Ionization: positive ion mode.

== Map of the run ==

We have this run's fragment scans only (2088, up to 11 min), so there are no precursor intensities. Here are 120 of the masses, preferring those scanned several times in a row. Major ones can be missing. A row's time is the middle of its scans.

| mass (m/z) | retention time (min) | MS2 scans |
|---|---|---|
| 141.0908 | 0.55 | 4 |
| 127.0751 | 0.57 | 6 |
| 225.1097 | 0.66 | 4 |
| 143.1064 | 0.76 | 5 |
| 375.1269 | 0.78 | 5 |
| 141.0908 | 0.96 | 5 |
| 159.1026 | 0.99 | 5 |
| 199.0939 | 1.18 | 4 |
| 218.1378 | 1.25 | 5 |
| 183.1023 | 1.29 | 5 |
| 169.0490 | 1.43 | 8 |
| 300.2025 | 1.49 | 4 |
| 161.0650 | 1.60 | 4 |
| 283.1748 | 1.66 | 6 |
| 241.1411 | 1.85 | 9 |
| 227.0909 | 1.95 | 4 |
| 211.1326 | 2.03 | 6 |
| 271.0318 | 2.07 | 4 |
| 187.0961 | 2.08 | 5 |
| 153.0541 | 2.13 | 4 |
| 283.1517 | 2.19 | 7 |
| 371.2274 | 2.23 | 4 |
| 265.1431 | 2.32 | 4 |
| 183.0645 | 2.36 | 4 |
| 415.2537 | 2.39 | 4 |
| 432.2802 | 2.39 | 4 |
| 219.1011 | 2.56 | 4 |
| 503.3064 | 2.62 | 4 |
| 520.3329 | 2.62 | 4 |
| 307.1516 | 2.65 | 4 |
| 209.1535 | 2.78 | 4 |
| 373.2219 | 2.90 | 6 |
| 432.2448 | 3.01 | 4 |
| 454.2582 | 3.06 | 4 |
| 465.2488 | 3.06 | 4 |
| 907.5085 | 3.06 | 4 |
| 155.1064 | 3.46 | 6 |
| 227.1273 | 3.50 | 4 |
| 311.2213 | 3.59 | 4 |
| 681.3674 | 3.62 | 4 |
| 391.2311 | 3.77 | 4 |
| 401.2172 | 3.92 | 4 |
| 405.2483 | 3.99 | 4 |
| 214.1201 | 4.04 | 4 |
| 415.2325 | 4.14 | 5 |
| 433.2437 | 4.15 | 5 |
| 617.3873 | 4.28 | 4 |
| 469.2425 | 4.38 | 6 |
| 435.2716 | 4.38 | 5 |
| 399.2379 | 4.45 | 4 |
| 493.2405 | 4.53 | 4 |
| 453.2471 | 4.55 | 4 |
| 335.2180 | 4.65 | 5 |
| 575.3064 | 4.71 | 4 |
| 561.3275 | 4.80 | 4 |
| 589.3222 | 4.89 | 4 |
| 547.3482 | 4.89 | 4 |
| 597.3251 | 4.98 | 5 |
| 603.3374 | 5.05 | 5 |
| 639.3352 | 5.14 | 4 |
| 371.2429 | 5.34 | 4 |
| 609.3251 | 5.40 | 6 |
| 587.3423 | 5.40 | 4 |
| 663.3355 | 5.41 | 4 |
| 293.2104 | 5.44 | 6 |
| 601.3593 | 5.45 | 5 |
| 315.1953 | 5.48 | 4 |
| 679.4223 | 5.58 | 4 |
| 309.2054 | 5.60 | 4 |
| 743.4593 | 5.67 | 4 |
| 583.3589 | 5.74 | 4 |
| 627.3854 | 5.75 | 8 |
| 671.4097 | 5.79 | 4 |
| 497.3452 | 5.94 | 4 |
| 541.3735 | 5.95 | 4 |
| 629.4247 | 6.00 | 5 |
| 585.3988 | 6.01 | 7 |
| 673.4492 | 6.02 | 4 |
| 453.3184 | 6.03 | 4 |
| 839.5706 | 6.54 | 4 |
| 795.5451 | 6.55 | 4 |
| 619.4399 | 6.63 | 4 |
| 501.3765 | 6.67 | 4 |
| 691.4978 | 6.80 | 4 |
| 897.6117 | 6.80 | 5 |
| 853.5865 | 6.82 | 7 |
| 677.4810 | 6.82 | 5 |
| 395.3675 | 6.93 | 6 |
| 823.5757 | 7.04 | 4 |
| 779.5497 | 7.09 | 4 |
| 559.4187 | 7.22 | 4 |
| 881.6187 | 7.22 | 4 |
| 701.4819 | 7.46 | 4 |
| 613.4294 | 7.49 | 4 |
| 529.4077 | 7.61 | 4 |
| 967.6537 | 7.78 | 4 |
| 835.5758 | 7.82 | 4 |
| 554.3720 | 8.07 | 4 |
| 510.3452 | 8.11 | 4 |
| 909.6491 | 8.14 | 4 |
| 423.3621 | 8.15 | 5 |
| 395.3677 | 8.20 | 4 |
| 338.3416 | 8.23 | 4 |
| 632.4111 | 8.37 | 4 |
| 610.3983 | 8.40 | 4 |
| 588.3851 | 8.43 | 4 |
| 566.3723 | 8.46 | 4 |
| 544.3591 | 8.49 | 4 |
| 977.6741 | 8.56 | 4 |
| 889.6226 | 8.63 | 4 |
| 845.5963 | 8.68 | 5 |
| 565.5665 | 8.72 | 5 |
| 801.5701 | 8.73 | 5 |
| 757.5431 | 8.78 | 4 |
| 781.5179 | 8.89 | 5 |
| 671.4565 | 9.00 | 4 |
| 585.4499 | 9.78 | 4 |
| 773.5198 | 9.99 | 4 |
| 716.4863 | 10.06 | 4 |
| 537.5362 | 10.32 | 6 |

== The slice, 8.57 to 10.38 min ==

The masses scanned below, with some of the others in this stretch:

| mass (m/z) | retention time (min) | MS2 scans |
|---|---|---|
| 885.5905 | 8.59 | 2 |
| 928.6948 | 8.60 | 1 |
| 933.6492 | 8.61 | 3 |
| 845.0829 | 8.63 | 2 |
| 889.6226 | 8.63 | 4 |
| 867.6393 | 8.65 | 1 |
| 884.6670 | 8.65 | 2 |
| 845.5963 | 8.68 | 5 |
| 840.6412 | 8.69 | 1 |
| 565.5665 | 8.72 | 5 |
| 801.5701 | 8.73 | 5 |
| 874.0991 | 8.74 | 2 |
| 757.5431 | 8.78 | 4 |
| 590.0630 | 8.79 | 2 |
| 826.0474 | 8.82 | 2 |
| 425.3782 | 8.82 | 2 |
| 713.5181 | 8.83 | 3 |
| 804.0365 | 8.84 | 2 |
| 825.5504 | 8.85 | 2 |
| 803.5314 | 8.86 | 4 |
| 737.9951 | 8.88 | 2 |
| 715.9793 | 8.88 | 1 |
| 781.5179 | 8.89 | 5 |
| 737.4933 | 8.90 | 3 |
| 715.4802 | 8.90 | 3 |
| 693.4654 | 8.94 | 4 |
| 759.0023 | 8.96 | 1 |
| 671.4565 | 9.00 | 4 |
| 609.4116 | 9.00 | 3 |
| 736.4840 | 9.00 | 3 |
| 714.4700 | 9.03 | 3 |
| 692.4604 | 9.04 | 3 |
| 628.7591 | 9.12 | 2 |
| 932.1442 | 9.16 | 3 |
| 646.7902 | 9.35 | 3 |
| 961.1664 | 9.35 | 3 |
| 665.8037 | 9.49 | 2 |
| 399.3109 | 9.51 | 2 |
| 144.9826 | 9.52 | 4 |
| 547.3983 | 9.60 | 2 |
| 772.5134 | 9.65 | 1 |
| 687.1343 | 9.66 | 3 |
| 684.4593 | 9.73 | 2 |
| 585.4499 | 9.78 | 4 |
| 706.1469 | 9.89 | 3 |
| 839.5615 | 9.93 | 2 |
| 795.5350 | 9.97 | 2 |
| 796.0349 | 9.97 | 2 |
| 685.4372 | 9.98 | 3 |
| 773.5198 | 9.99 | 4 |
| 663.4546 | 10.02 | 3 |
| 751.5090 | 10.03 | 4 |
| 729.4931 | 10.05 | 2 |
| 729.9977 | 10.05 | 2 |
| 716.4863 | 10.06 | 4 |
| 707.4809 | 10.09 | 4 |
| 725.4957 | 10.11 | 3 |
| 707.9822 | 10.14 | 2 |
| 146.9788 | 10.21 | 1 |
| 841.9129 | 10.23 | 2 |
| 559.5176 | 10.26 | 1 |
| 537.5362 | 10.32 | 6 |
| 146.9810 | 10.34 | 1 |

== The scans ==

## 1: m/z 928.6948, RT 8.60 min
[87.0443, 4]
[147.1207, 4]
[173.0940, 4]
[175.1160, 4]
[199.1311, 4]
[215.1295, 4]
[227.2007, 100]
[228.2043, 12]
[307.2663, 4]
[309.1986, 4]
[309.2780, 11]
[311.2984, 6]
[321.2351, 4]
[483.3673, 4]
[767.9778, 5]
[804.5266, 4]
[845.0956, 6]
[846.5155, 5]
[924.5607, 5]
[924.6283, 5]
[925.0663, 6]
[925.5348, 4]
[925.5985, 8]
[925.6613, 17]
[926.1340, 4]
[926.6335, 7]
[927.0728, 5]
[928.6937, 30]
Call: Likely CCCCCCCCCCCC(=O)OCCOCCOCCOCCOCCOCCOCCOCCOCCOCCOCCOCCOC(=O)CCCCCCCCCCC or a close isomer (C48H94O15, [M+NH4]+). This scan alone may not settle the call.
Peak assignments: m/z 227.2007 C14H27O2+; m/z 309.2780 C20H37O2+; m/z 928.6937 C48H98NO15+ (precursor)

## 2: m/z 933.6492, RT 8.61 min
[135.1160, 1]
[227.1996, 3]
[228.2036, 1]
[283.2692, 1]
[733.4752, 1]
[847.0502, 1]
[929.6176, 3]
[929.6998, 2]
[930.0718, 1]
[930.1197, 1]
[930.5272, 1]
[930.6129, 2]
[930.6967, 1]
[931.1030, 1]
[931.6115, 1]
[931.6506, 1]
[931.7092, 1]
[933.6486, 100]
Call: Elutes with scan 1, and the two masses fit one molecule, C48H94O15, as [M+NH4]+ there and [M+Na]+ here. The ion is then C48H94NaO15+.

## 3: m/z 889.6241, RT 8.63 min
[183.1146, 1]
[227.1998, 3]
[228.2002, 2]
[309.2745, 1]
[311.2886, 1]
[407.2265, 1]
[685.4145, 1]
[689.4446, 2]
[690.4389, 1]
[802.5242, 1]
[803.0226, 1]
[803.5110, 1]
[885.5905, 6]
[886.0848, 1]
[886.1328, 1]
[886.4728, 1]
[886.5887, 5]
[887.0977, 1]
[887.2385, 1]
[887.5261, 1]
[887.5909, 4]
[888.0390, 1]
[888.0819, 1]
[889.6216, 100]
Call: Best ion formula, uncertain: C46H90NaO14+. This scan alone may not settle the call.

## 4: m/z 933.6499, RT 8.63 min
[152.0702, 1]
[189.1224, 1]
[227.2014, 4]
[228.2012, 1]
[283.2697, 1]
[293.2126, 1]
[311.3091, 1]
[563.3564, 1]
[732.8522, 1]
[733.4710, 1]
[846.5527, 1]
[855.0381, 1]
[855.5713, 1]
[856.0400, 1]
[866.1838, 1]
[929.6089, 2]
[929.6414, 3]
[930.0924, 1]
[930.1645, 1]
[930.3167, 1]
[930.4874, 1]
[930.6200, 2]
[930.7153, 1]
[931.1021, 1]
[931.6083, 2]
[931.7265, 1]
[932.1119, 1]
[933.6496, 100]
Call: Elutes with scan 1, and the two masses fit one molecule, C48H94O15, as [M+NH4]+ there and [M+Na]+ here. The ion is then C48H94NaO15+.

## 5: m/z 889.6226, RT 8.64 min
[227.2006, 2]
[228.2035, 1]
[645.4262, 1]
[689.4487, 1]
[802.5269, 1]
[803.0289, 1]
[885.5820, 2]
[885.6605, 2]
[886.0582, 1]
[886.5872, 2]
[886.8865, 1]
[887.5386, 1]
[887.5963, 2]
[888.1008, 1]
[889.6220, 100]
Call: Best ion formula, uncertain: C46H90NaO14+. This scan alone may not settle the call.

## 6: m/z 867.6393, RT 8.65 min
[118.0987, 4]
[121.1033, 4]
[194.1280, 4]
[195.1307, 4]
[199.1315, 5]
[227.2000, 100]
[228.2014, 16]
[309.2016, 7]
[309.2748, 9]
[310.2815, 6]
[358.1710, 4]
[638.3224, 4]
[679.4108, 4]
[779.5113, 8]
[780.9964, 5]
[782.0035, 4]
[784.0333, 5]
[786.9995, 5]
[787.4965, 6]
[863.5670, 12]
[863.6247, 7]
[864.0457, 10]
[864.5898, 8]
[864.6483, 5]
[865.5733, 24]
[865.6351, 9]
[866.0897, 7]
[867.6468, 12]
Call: Tentatively CCCCCCCCCCCC(=O)OCCOCCOCCOCCOCCOCCOCCOCCOCCOCCOCCOC(=O)CCCCCCCCCCC or a related isomer (C46H90O14, [M+H]+). Another ion of the same compound would help confirm this.
Peak assignments: m/z 227.2000 C14H27O2+; m/z 867.6468 C46H91O14+ (precursor)

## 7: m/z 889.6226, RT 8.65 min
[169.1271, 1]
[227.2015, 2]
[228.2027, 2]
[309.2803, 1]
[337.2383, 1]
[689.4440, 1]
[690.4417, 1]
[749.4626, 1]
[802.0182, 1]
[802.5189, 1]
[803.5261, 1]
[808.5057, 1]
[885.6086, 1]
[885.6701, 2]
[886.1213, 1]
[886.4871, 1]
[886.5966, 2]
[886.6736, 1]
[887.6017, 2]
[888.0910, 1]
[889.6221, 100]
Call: Appears at about the same time as scan 6, and together they fit one molecule, C46H90O14, as [M+H]+ there and [M+Na]+ here. The ion is then C46H90NaO14+.

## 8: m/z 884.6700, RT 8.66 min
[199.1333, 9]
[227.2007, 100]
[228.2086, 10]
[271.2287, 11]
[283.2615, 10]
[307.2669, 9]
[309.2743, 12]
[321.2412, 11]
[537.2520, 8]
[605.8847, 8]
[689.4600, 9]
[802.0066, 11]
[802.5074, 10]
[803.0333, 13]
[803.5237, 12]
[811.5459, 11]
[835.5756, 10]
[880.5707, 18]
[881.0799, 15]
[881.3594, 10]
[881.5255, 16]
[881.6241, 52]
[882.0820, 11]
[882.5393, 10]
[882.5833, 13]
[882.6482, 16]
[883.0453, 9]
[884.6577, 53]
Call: Elutes with scan 6, and together they fit one molecule, C46H90O14, as [M+H]+ there and [M+NH4]+ here. The ion is then C46H94NO14+.

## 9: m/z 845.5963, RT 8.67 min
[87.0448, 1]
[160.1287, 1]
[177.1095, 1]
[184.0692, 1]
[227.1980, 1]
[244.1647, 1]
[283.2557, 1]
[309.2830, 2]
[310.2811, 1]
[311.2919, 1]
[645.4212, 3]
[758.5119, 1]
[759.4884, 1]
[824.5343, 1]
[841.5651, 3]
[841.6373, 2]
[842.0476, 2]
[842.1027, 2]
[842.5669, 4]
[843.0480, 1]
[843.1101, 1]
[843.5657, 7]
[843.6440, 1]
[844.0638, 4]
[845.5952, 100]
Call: Best ion formula, uncertain: C44H86NaO13+. This scan alone may not settle the call.

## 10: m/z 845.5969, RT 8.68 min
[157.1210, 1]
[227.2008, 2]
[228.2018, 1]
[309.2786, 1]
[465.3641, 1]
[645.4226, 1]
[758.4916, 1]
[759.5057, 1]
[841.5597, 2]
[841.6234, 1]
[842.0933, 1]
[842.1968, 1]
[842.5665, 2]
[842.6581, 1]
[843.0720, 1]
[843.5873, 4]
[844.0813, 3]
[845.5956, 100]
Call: Best ion formula, uncertain: C44H86NaO13+. This scan alone may not settle the call.

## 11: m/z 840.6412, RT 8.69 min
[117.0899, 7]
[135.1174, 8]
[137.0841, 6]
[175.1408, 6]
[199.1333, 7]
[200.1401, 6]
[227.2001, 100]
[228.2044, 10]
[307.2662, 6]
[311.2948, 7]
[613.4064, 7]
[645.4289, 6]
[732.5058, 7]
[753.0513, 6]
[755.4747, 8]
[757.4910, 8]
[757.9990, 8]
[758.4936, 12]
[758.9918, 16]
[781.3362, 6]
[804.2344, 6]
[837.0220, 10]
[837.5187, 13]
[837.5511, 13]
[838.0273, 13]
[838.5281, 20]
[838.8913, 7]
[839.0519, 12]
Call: Likely CCCCCCCCCCCC(=O)OCCOCCOCCOCCOCCOCCOCCOCCOCCOCCOC(=O)CCCCCCCCCCC or a close isomer (C44H86O13, [M+NH4]+). This scan alone may not settle the call.
Peak assignments: m/z 117.0899 C6H13O2+; m/z 135.1174 C10H15+; m/z 199.1333 C11H19O3+; m/z 227.2001 C14H27O2+; m/z 311.2948 C20H39O2+

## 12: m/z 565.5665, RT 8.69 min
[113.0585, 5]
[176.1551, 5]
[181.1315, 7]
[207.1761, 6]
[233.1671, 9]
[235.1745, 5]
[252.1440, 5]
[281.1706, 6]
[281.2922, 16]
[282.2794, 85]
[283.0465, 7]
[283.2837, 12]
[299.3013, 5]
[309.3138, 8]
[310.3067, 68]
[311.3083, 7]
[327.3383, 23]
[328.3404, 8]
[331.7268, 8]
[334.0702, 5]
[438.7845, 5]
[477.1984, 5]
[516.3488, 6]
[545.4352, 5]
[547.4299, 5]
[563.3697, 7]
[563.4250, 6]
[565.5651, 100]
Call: C36H73N2O2+; most likely C36H72N2O2 as [M+H]+. No structure assigned.

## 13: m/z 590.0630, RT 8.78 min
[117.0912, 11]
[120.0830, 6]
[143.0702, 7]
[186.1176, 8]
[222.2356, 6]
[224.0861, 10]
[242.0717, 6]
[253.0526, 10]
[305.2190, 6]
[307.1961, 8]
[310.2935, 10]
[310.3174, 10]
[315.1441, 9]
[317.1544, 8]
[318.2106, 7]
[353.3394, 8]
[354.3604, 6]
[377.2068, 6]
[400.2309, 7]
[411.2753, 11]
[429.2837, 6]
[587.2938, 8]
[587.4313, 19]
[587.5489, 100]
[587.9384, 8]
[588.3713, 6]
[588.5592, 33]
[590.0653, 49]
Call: Small ions: 143.0702 C7H11O3+, 117.0912 C6H13O2+. No confident formula. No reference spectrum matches.

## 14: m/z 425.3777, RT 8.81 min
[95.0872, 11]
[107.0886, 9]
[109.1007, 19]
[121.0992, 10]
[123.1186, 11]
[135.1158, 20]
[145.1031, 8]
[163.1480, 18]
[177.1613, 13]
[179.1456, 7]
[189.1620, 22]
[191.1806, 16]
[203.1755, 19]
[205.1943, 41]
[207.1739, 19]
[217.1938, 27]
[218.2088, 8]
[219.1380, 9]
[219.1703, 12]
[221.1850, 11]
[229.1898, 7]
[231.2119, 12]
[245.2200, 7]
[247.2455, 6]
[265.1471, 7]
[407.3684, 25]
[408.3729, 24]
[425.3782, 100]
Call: Ion formula C30H49O+; adduct and structure open.

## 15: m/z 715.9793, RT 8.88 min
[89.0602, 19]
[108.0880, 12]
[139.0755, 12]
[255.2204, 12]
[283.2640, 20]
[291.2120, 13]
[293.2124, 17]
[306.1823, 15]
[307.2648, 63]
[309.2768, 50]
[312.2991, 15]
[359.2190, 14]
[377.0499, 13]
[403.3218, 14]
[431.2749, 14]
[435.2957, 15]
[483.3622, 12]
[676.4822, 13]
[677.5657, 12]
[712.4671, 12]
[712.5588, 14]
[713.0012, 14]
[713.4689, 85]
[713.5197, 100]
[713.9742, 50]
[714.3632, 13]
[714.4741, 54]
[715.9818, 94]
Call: Small ions: 139.0755 C8H11O2+, 89.0602 C4H9O2+. No confident formula. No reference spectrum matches.

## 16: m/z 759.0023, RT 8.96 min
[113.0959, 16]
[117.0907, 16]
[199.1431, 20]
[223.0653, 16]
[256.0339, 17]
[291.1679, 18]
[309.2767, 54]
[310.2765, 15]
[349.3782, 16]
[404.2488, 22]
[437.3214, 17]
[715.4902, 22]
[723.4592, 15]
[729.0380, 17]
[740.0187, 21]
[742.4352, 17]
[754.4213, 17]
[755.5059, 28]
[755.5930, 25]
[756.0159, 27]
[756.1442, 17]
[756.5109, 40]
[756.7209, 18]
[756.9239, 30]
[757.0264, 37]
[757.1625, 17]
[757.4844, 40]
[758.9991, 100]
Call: Small ions: 117.0907 C6H13O2+, 113.0959 C7H13O+. No confident formula. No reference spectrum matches.

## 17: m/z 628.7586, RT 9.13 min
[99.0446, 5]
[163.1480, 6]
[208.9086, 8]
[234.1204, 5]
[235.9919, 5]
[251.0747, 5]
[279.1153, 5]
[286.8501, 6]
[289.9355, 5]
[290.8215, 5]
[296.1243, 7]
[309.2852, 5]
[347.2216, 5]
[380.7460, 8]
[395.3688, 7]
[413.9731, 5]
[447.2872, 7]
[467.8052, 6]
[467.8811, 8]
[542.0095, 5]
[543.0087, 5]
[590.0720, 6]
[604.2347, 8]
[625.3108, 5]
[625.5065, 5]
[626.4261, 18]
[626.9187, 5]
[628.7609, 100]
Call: Small ions: 163.1480 C12H19+, 99.0446 C5H7O2+. No confident formula. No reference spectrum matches.

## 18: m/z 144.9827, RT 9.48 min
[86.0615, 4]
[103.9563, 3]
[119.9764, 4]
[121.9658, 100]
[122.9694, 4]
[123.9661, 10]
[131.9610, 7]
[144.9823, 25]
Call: Reads as inorganic or metal-containing ion.

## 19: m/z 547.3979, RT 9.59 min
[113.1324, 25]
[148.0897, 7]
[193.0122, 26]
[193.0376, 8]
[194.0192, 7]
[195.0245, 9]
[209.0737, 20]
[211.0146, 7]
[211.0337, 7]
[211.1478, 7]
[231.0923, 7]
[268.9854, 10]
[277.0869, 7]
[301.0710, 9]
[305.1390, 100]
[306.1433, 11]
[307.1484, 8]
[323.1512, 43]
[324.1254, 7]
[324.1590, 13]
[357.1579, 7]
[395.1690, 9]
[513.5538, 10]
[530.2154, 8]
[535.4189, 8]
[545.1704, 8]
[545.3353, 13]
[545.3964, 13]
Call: C33H55O6+; most likely C33H54O6 as [M+H]+. No structure assigned. Likely class: Benzene and substituted derivatives.
Peak assignments: m/z 113.1324 C8H17+; m/z 193.0122 C9H5O5+; m/z 211.1478 C16H19+; m/z 305.1390 C17H21O5+

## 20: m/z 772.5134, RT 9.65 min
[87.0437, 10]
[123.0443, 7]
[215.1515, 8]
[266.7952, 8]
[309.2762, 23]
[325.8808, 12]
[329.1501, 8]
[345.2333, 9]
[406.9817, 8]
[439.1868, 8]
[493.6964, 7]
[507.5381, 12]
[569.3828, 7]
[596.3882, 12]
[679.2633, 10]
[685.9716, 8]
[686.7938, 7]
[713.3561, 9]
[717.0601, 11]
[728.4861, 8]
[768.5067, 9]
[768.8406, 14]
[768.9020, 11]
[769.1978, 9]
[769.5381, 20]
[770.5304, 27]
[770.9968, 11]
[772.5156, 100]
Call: Small ions: 123.0443 C7H7O2+, 87.0437 C4H7O2+. No confident formula. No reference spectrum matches.

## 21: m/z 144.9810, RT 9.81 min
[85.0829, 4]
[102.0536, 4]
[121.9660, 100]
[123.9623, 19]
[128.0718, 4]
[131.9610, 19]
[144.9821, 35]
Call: Reads as inorganic or metal-containing ion.

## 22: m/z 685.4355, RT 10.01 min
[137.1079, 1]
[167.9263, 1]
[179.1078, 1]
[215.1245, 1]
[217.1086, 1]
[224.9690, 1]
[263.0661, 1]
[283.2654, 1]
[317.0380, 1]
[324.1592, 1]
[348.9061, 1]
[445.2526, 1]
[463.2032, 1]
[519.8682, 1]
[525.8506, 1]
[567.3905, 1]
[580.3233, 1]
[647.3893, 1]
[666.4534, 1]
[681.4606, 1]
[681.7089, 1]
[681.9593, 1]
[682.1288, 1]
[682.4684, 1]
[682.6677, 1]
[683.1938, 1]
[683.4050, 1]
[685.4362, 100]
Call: Ion formula C42H63NaO4P+; adduct and structure open. Another ion of the same compound would help confirm this.

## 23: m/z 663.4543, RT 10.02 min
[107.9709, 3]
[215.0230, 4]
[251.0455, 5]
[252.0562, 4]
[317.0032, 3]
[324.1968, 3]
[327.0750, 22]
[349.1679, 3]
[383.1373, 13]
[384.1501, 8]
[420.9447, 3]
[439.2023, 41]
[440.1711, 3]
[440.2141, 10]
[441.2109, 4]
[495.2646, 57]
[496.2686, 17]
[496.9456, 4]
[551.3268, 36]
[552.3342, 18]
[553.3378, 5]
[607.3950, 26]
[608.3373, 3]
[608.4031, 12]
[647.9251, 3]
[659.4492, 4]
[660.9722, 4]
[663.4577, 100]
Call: No confident formula. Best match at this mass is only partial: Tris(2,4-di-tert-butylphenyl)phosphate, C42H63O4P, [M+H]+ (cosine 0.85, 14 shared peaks).

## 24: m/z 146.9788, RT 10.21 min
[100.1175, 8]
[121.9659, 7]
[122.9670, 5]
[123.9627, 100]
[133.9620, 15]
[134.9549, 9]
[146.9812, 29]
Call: Reads as inorganic or metal-containing ion.

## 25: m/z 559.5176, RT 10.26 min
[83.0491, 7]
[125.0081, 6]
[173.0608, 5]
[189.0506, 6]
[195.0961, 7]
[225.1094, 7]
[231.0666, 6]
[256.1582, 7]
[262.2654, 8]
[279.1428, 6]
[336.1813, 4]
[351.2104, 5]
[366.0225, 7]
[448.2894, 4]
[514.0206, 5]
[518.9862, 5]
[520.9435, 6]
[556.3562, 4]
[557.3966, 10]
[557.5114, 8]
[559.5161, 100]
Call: Best ion formula, uncertain: C34H68N2NaO2+. Another ion of the same compound would help confirm this.

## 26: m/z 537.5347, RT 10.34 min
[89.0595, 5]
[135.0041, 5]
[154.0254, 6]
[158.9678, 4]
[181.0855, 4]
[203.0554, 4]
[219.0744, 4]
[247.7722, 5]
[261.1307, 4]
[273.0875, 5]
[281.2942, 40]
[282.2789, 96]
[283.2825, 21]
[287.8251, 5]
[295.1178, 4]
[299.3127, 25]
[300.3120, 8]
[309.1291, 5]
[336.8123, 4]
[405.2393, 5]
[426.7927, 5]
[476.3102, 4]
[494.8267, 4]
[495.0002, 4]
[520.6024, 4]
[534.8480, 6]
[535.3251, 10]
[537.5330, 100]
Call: C34H69N2O2+; most likely C34H68N2O2 as [M+H]+. No structure assigned. This scan alone may not settle the call.
Ranked candidates for C34H68N2O2 [M+H]+: N-[2-(hexadecanoylamino)ethyl]hexadecanamide, CCCCCCCCCCCCCCCC(=O)NCCNC(=O)CCCCCCCCCCCCCCC (31%); 2-hexyl-N-[2-(2-hexyldecanoylamino)ethyl]decanamide, CCCCCCCCC(CCCCCC)C(=O)NCCNC(=O)C(CCCCCC)CCCCCCCC (4%); other (65%)
Peak assignments: m/z 281.2942 C18H37N2+; m/z 282.2789 C18H36NO+; m/z 537.5330 C34H69N2O2+ (precursor)

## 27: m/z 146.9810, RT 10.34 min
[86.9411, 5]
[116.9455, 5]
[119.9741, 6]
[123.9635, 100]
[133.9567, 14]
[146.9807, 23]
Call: Reads as inorganic or metal-containing ion.

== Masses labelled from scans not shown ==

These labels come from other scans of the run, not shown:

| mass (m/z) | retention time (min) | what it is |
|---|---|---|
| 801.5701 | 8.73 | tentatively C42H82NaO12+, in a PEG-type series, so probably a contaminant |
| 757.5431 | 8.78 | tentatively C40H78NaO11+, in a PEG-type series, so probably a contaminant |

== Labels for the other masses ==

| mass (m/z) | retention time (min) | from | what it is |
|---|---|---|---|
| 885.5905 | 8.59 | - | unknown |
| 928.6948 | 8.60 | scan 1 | likely CCCCCCCCCCCC(=O)OCCOCCOCCOCCOCCOCCOCCOCCOCCOCCOCCOCCOC(=O)CCCCCCCCCCC or an isomer, C48H94O15 [M+NH4]+, usually a lab contaminant |
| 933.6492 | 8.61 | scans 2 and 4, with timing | probably [M+Na]+ of the molecule that gives 928.6948 (C48H94O15), usually a lab contaminant |
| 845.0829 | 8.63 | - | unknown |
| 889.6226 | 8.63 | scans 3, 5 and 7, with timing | probably [M+Na]+ of the molecule that gives 867.6393 (C46H90O14), usually a lab contaminant |
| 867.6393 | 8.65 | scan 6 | tentatively CCCCCCCCCCCC(=O)OCCOCCOCCOCCOCCOCCOCCOCCOCCOCCOCCOC(=O)CCCCCCCCCCC or an isomer, C46H90O14 [M+H]+, usually a lab contaminant |
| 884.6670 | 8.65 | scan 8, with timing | probably [M+NH4]+ of the molecule that gives 867.6393 (C46H90O14), usually a lab contaminant |
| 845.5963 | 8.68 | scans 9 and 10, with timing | probably [M+Na]+ of the molecule that gives 840.6412 (C44H86O13), usually a lab contaminant |
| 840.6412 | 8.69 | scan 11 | likely CCCCCCCCCCCC(=O)OCCOCCOCCOCCOCCOCCOCCOCCOCCOCCOC(=O)CCCCCCCCCCC or an isomer, C44H86O13 [M+NH4]+, usually a lab contaminant |
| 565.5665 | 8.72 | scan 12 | probably C36H72N2O2 [M+H]+ |
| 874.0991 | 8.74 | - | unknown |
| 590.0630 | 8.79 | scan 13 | unknown |
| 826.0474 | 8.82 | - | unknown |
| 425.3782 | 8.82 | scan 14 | probably C30H49O+ |
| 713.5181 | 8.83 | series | probably an ethoxylated polymer, one of a series with steps of C2H4O |
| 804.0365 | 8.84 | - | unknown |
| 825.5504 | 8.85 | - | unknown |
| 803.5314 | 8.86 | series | probably an ethoxylated polymer, one of a series with steps of C2H4O |
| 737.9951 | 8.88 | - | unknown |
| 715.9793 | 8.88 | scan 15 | unknown |
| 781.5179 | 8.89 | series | probably an ethoxylated polymer, one of a series with steps of C2H4O |
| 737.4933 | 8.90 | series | probably an ethoxylated polymer, one of a series with steps of C2H4O |
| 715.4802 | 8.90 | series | probably an ethoxylated polymer, one of a series with steps of C2H4O |
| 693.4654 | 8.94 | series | probably an ethoxylated polymer, one of a series with steps of C2H4O |
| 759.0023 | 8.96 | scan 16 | unknown |
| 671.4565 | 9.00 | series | probably an ethoxylated polymer, one of a series with steps of C2H4O |
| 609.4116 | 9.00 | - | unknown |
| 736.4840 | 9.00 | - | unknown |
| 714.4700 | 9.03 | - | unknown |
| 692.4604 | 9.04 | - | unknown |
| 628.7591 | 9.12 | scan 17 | unknown |
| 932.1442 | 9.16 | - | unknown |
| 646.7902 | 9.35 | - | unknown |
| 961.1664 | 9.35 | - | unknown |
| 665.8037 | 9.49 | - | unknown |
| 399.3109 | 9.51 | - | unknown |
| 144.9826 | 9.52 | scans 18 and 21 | probably an inorganic or metal-containing ion |
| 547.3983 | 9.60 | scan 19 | probably C33H54O6 [M+H]+ |
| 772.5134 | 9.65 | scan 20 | unknown |
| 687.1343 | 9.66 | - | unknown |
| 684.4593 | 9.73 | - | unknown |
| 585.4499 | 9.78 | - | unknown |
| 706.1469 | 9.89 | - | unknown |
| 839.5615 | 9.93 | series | probably an ethoxylated polymer, one of a series with steps of C2H4O |
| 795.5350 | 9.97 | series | probably an ethoxylated polymer, one of a series with steps of C2H4O |
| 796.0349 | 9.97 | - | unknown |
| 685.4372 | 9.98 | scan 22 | probably C42H63NaO4P+ |
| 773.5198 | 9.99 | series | probably an ethoxylated polymer, one of a series with steps of C2H4O |
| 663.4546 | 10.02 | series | probably an ethoxylated polymer, one of a series with steps of C2H4O |
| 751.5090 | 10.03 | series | probably an ethoxylated polymer, one of a series with steps of C2H4O |
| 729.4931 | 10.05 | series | probably an ethoxylated polymer, one of a series with steps of C2H4O |
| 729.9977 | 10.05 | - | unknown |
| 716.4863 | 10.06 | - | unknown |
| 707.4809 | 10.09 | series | probably an ethoxylated polymer, one of a series with steps of C2H4O |
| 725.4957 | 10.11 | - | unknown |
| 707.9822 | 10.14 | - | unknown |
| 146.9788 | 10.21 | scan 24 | probably an inorganic or metal-containing ion |
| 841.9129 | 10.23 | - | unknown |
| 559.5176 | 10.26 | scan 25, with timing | probably [M+Na]+ of the molecule that gives 537.5362 (C34H68N2O2) |
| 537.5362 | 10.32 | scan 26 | probably C34H68N2O2 [M+H]+ |
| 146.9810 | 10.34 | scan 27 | probably an inorganic or metal-containing ion |

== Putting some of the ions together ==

- At 8.60 min, 2 masses probably come from one molecule, likely CCCCCCCCCCCC(=O)OCCOCCOCCOCCOCCOCCOCCOCCOCCOCCOCCOCCOC(=O)CCCCCCCCCCC or an isomer (C48H94O15), usually a lab contaminant: 928.6948 [M+NH4]+ and 933.6492 [M+Na]+.
- At 8.65 min, 3 masses probably come from one molecule, tentatively CCCCCCCCCCCC(=O)OCCOCCOCCOCCOCCOCCOCCOCCOCCOCCOCCOC(=O)CCCCCCCCCCC or an isomer (C46H90O14), usually a lab contaminant: 867.6393 [M+H]+, 889.6226 [M+Na]+ and 884.6670 [M+NH4]+.
- At 8.69 min, 2 masses probably come from one molecule, likely CCCCCCCCCCCC(=O)OCCOCCOCCOCCOCCOCCOCCOCCOCCOCCOC(=O)CCCCCCCCCCC or an isomer (C44H86O13), usually a lab contaminant: 840.6412 [M+NH4]+ and 845.5963 [M+Na]+.
- At 10.32 min, 2 masses probably come from one molecule, C34H68N2O2: 537.5362 [M+H]+ and 559.5176 [M+Na]+.